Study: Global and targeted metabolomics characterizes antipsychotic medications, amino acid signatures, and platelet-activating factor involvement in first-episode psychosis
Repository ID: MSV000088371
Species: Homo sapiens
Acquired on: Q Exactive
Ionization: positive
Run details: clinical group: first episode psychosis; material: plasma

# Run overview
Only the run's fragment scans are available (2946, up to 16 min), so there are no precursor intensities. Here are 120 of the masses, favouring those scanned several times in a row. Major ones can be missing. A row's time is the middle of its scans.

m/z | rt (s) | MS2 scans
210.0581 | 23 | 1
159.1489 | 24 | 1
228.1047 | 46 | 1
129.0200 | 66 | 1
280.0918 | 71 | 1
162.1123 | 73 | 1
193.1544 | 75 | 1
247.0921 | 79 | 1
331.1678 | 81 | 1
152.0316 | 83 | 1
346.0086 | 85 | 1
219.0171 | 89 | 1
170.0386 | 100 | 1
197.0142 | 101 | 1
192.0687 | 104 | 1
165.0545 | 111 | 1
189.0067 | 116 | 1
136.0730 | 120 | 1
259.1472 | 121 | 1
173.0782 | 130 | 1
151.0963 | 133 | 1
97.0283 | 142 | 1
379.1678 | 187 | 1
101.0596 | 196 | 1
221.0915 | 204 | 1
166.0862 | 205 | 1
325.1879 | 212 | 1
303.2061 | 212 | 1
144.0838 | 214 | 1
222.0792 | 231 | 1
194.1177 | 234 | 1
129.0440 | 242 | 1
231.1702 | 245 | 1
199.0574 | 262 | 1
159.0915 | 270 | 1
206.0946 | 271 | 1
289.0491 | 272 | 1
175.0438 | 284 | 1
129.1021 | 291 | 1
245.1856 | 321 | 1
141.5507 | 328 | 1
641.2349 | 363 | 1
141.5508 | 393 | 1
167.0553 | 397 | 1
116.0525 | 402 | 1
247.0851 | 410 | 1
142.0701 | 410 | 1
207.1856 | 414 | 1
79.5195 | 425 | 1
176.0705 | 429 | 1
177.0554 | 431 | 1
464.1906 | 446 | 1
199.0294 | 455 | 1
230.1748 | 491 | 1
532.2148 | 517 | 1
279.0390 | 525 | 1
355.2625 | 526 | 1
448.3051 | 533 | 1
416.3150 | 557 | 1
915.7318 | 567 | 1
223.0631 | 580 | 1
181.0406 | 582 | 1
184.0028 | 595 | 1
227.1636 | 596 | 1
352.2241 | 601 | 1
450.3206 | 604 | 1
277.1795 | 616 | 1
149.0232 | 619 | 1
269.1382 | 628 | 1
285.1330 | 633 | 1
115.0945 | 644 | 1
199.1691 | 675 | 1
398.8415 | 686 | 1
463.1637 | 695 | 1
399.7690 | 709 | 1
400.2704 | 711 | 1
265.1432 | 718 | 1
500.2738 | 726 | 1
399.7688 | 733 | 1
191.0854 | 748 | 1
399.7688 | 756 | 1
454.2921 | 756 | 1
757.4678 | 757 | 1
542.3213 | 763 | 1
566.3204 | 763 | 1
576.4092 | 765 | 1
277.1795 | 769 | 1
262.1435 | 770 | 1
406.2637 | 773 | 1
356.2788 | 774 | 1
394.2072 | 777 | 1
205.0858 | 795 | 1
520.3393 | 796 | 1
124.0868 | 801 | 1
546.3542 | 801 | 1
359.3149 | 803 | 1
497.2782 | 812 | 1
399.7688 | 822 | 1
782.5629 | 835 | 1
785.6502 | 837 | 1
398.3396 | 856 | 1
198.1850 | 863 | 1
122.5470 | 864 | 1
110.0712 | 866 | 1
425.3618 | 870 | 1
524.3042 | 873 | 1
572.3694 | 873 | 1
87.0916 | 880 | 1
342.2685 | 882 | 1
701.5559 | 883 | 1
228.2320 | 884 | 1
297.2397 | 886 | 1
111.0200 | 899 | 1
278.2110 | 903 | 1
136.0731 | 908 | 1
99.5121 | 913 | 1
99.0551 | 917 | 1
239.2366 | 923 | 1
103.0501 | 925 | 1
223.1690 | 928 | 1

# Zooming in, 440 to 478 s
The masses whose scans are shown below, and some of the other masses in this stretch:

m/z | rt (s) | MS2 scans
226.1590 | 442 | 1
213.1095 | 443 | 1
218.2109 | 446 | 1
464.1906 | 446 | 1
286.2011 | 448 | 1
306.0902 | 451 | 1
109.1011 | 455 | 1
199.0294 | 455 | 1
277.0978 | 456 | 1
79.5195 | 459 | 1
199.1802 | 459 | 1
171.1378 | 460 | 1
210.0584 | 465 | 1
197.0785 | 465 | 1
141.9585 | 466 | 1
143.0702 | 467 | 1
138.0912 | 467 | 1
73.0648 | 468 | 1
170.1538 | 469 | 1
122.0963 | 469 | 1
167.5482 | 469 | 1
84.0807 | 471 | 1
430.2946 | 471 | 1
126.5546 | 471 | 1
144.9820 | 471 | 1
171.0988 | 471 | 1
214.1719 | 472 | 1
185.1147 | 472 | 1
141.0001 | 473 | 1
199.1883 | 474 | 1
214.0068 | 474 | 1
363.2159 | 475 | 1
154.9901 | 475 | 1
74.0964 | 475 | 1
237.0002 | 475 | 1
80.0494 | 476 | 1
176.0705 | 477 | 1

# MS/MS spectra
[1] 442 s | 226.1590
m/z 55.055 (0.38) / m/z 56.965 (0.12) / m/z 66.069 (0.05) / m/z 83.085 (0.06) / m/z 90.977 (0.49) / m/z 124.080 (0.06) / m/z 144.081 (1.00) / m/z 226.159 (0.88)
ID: Composition C16H20N+; not identified further. Confidence 0.99.
Annotated peaks: 226.159: C16H20N+ precursor; 144.081: C10H10N+ (loss of C6H10); 83.085: C6H11+; 55.055: C4H7+

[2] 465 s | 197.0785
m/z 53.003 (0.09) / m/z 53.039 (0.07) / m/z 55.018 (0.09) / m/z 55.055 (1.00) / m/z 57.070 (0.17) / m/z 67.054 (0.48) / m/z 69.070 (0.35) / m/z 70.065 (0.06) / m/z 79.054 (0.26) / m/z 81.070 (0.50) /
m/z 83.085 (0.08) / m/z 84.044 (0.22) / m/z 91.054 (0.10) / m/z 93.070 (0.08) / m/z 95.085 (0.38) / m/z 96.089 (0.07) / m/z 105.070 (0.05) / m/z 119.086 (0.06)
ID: Tentative composition C8H14NaO4+. Confidence 0.52.
Candidates for C8H14O4 [M+Na]+, with the chance of each: Suberic acid, O=C(O)CCCCCCC(=O)O 0.20; not listed 0.80
Annotated peaks: 105.070: C8H9+; 95.085: C7H11+; 93.070: C7H9+; 91.054: C7H7+; 83.085: C6H11+; 81.070: C6H9+; 79.054: C6H7+; 69.070: C5H9+; 67.054: C5H7+; 57.070: C4H9+; 55.055: C4H7+; 55.018: C3H3O+; 53.039: C4H5+; 53.003: C3HO+

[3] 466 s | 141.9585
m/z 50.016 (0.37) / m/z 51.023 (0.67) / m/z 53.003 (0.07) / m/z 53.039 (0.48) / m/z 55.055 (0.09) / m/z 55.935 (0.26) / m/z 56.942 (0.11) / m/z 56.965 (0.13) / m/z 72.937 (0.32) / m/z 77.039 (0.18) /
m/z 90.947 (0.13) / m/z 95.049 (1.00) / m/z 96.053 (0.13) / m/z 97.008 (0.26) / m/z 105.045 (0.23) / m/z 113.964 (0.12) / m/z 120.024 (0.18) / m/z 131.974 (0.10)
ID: Likely iron adduct ion: FeC3H4NO2+. Confidence 0.97.

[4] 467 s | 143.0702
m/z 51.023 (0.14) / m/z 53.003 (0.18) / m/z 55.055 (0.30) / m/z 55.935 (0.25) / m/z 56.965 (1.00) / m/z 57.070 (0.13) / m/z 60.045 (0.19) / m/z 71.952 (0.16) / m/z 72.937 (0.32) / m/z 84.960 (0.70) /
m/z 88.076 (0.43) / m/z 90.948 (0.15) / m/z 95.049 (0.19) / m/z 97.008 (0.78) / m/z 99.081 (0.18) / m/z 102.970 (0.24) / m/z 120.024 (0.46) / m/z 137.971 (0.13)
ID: Tentative composition C7H11O3+. The call may need more than this one scan. Much of the strong signal is not assigned to this ion.

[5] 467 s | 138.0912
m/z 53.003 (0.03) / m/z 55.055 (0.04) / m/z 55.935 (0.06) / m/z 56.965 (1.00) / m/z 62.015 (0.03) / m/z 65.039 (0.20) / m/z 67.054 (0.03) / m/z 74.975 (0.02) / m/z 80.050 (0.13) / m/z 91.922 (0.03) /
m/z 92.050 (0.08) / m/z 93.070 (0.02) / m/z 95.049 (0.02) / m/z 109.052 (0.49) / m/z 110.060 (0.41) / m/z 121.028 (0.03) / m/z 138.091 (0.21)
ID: Composition C8H12NO+; not identified further. Confidence 0.98.
Annotated peaks: 138.091: C8H12NO+ precursor; 110.060: C6H8NO+ (loss of C2H4); 109.052: C6H7NO+•; 92.050: C6H6N+ (loss of C2H6O); 80.050: C5H6N+ (loss of C3H6O); 65.039: C5H5+ (loss of C3H7NO)

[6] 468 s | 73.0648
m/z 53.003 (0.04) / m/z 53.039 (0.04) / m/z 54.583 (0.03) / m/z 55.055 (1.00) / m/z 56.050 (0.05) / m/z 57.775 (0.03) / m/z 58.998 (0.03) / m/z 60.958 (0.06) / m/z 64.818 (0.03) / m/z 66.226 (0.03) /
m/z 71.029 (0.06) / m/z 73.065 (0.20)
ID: Ion C4H9O+, likely [M+H]+ of C4H8O; structure open. Confidence 0.95.
Candidates for C4H8O [M+H]+, with the chance of each: Tetrahydrofuran, C1CCOC1 0.34; Butanone, CCC(C)=O 0.08; 2-methylpropanal, CC(C)C=O 0.06; Cyclobutanol, OC1CCC1 0.03; not listed 0.49
Annotated peaks: 73.065: C4H9O+ precursor; 55.055: C4H7+ (loss of H2O)

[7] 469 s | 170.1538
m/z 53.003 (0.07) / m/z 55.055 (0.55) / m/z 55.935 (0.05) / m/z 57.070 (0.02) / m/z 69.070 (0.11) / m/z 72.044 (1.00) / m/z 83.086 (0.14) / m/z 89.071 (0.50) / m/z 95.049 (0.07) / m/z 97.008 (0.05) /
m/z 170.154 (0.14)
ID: Ion C10H20NO+, likely [M+H]+ of C10H19NO; structure open. Confidence 0.80.
Annotated peaks: 170.154: C10H20NO+ precursor; 83.086: C6H11+ (loss of C4H9NO); 72.044: C3H6NO+ (loss of C7H14); 69.070: C5H9+; 55.055: C4H7+; 53.003: C3HO+

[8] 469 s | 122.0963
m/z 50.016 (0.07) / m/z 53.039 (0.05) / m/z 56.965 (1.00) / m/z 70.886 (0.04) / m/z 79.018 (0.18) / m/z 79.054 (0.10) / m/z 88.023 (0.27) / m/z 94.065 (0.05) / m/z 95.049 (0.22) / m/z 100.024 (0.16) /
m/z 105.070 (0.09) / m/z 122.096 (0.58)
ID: Tentative composition C8H12N+. A better scan would help confirm this. Much of the strong signal is not assigned to this ion.

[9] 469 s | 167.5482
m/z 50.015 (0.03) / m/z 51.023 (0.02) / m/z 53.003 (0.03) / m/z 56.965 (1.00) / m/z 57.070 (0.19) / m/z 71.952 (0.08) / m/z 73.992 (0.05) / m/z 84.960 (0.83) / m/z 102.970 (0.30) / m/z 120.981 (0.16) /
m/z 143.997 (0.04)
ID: Reads as inorganic or metal-containing ion. Confidence 0.80.

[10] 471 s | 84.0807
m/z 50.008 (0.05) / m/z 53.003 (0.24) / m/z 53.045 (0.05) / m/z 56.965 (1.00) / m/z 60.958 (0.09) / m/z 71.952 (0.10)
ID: Reads as inorganic or metal-containing ion. A better scan would help confirm this. Confidence 0.78.

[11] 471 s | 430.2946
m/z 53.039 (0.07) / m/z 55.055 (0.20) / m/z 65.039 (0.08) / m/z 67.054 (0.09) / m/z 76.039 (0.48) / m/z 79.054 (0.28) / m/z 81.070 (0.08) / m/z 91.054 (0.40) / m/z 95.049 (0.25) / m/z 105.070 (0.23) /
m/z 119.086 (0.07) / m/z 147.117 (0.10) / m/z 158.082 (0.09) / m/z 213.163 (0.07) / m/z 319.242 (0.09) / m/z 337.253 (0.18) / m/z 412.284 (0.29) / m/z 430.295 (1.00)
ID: Tentatively glycocholic acid, CC(CCC(=O)NCC(=O)O)C1CCC2C3C(O)CC4CC(O)CCC4(C)C3CC(O)C12C (C26H43NO6, [M+H-2H2O]+). Confidence 0.63.
Candidates for C26H43NO6 [M+H-2H2O]+, with the chance of each: glycocholic acid, CC(CCC(=O)NCC(=O)O)C1CCC2C3C(O)CC4CC(O)CCC4(C)C3CC(O)C12C 0.63; CC(CCC(=O)NCC(=O)O)C1CCC2C3(O)CCC4CC(O)CCC4(C)C3CC(O)C12C 0.07; glycohyocholic acid, CC(CCC(=O)NCC(=O)O)C1CCC2C3C(O)C(O)C4CC(O)CCC4(C)C3CCC12C 0.04; not listed 0.26
Annotated peaks: 430.295: C26H40NO4+ precursor; 412.284: C26H38NO3+ (loss of H2O); 337.253: C24H33O+ (loss of C2H7NO3); 319.242: C24H31+; 213.163: C16H21+; 158.082: C7H12NO3+; 147.117: C11H15+; 119.086: C9H11+; 105.070: C8H9+; 95.049: C6H7O+; 91.054: C7H7+; 81.070: C6H9+; 79.054: C6H7+; 76.039: C2H6NO2+; 67.054: C5H7+; 65.039: C5H5+; 55.055: C4H7+; 53.039: C4H5+

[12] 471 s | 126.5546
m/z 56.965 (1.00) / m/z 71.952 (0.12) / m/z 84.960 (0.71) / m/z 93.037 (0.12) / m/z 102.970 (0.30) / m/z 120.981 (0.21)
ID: Reads as inorganic or metal-containing ion. Confidence 0.80.

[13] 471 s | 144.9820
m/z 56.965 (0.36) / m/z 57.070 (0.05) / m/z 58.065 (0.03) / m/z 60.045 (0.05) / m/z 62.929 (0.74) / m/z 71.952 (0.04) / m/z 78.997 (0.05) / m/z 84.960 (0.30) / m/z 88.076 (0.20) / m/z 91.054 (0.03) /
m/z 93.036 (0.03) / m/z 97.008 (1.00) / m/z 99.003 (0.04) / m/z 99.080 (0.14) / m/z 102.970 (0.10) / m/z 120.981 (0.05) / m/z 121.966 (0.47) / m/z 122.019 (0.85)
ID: Reads as inorganic or metal-containing ion. A better scan would help confirm this. Confidence 0.78.

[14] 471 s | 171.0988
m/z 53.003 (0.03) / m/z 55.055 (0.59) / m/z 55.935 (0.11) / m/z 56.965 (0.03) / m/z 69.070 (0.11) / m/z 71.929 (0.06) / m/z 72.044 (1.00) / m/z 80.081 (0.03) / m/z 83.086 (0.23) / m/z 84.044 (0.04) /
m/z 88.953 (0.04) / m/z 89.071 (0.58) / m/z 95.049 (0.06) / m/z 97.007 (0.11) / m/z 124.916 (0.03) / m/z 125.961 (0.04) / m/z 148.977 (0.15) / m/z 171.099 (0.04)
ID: Low-mass fragments fit 95.049 C6H7O+. No formula scored well. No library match.

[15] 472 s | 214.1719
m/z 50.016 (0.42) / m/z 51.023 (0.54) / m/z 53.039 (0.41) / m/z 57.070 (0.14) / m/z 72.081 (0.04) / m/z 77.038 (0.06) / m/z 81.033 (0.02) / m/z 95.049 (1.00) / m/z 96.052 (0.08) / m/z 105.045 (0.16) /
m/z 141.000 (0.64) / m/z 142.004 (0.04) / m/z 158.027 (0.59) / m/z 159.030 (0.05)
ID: No formula scored well. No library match.

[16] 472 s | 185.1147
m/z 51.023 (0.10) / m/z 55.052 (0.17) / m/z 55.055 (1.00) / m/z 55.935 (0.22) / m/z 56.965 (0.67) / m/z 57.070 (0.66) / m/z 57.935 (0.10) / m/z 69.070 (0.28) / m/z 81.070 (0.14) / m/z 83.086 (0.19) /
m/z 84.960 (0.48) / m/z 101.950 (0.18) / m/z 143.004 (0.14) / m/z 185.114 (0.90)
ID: Tentative composition C8H18NaO3+. A better scan would help confirm this. Confidence 0.74.
Annotated peaks: 185.114: C8H18NaO3+ precursor; 83.086: C6H11+; 81.070: C6H9+; 69.070: C5H9+; 57.070: C4H9+; 55.055: C4H7+; 51.023: C4H3+

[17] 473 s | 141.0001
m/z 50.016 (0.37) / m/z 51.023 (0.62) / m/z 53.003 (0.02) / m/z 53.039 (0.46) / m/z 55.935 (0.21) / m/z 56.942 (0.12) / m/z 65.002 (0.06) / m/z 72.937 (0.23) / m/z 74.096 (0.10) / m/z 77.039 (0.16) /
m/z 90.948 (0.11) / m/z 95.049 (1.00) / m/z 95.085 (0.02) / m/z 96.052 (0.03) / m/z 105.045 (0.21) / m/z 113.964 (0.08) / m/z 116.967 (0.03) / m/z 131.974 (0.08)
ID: Composition C6H5O2S+; not identified further. Much of the strong signal is not assigned to this ion.

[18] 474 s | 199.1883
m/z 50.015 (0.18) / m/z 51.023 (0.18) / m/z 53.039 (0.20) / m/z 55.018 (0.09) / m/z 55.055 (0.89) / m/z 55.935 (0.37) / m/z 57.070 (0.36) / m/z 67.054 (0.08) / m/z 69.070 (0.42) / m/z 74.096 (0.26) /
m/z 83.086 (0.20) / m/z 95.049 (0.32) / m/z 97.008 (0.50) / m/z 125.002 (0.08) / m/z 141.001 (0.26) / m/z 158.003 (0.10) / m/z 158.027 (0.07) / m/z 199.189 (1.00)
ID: Low-mass fragments fit 74.096 C4H12N+. No formula scored well. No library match.

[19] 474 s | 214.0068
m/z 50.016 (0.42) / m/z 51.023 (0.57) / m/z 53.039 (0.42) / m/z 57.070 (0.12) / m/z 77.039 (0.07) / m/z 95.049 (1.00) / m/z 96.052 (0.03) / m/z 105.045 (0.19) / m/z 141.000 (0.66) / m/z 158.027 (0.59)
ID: No formula scored well. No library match.

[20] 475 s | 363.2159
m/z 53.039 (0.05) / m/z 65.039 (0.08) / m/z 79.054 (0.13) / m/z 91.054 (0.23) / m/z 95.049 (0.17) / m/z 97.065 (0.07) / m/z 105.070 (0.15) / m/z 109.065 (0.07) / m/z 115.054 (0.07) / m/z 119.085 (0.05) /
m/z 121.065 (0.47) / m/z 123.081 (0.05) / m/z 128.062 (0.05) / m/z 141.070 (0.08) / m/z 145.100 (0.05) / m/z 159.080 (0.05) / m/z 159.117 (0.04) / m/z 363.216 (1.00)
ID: [M+H]+ of C21H30O5; a weak lead is 18-hydroxycorticosterone, CC12CCC(=O)C=C1CCC1C2C(O)CC2(CO)C(C(=O)CO)CCC12 or something close to it. Confidence 0.52.
Annotated peaks: 363.216: C21H31O5+ precursor; 159.117: C12H15+; 159.080: C11H11O+; 145.100: C11H13+; 141.070: C11H9+; 128.062: C10H8+•; 123.081: C8H11O+; 121.065: C8H9O+; 119.085: C9H11+; 115.054: C9H7+; 109.065: C7H9O+; 105.070: C8H9+; 97.065: C6H9O+; 95.049: C6H7O+; 91.054: C7H7+; 79.054: C6H7+; 65.039: C5H5+; 53.039: C4H5+

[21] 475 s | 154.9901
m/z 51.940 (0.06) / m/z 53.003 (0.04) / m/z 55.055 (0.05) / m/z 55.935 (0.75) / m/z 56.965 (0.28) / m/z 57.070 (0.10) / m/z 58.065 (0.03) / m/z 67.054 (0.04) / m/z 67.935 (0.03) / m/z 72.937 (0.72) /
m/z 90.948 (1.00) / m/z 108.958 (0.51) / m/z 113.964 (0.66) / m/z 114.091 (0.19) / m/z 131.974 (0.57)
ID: Reads as inorganic or metal-containing ion. Confidence 0.80.

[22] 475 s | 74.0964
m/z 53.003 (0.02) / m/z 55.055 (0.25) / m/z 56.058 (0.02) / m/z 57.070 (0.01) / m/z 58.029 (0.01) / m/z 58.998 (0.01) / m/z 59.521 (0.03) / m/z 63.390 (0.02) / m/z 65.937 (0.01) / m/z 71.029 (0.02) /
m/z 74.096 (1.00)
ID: Tentative composition C4H12N+.

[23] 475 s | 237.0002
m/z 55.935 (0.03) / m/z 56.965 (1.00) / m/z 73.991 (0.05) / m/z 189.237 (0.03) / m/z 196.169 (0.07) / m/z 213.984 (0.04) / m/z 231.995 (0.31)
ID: Likely calcium adduct ion: CaC8H9N2O2S+. Confidence 0.56.

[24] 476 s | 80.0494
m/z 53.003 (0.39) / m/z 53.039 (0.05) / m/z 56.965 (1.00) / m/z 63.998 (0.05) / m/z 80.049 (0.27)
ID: Tentative composition C5H6N+. The call may need more than this one scan. Much of the strong signal is not assigned to this ion.

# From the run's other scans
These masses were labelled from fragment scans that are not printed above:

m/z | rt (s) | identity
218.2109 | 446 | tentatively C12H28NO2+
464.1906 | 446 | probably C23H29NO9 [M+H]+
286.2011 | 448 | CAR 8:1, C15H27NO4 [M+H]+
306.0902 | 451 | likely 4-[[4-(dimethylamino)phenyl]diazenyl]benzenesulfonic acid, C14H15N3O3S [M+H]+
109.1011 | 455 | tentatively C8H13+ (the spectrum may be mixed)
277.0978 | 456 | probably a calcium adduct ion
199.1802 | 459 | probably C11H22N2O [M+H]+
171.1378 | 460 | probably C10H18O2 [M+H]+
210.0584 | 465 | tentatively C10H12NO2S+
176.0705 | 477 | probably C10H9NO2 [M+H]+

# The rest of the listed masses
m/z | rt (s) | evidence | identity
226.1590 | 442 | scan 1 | C16H20N+
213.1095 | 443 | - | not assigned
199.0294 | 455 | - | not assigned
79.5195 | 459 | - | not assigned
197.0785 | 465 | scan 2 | tentatively C8H14NaO4+
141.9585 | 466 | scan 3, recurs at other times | probably an iron adduct ion (perhaps background, or a peak's tail)
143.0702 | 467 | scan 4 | tentatively C7H11O3+ (the spectrum may be mixed)
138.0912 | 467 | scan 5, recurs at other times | C8H12NO+ (perhaps background, or a peak's tail)
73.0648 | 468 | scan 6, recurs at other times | probably C4H8O [M+H]+ (perhaps background, or a peak's tail)
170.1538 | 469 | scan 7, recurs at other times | probably C10H19NO [M+H]+ (perhaps background, or a peak's tail)
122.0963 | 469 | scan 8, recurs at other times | tentatively C8H12N+ (the spectrum may be mixed) (perhaps background, or a peak's tail)
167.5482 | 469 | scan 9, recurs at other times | probably an inorganic or metal-containing ion (perhaps background, or a peak's tail)
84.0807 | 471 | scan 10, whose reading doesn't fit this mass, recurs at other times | not assigned (perhaps background, or a peak's tail)
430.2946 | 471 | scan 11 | tentatively glycocholic acid, C26H43NO6 [M+H-2H2O]+
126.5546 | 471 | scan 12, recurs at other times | probably an inorganic or metal-containing ion (perhaps background, or a peak's tail)
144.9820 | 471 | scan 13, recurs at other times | probably an inorganic or metal-containing ion (perhaps background, or a peak's tail)
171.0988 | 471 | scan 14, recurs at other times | not assigned (perhaps background, or a peak's tail)
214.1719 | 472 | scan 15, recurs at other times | not assigned (perhaps background, or a peak's tail)
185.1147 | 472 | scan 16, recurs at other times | tentatively C8H18NaO3+ (perhaps background, or a peak's tail)
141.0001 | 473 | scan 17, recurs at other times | probably C6H5O2S+ (the spectrum may be mixed) (perhaps background, or a peak's tail)
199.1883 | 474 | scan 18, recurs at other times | not assigned (perhaps background, or a peak's tail)
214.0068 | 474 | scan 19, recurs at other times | not assigned (perhaps background, or a peak's tail)
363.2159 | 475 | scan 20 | tentatively 18-hydroxycorticosterone or an isomer, C21H30O5 [M+H]+
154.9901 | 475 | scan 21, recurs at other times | probably an inorganic or metal-containing ion (perhaps background, or a peak's tail)
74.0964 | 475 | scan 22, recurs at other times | tentatively C4H12N+ (perhaps background, or a peak's tail)
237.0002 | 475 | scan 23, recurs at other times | probably a calcium adduct ion (perhaps background, or a peak's tail)
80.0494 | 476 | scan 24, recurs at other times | tentatively C5H6N+ (the spectrum may be mixed) (perhaps background, or a peak's tail)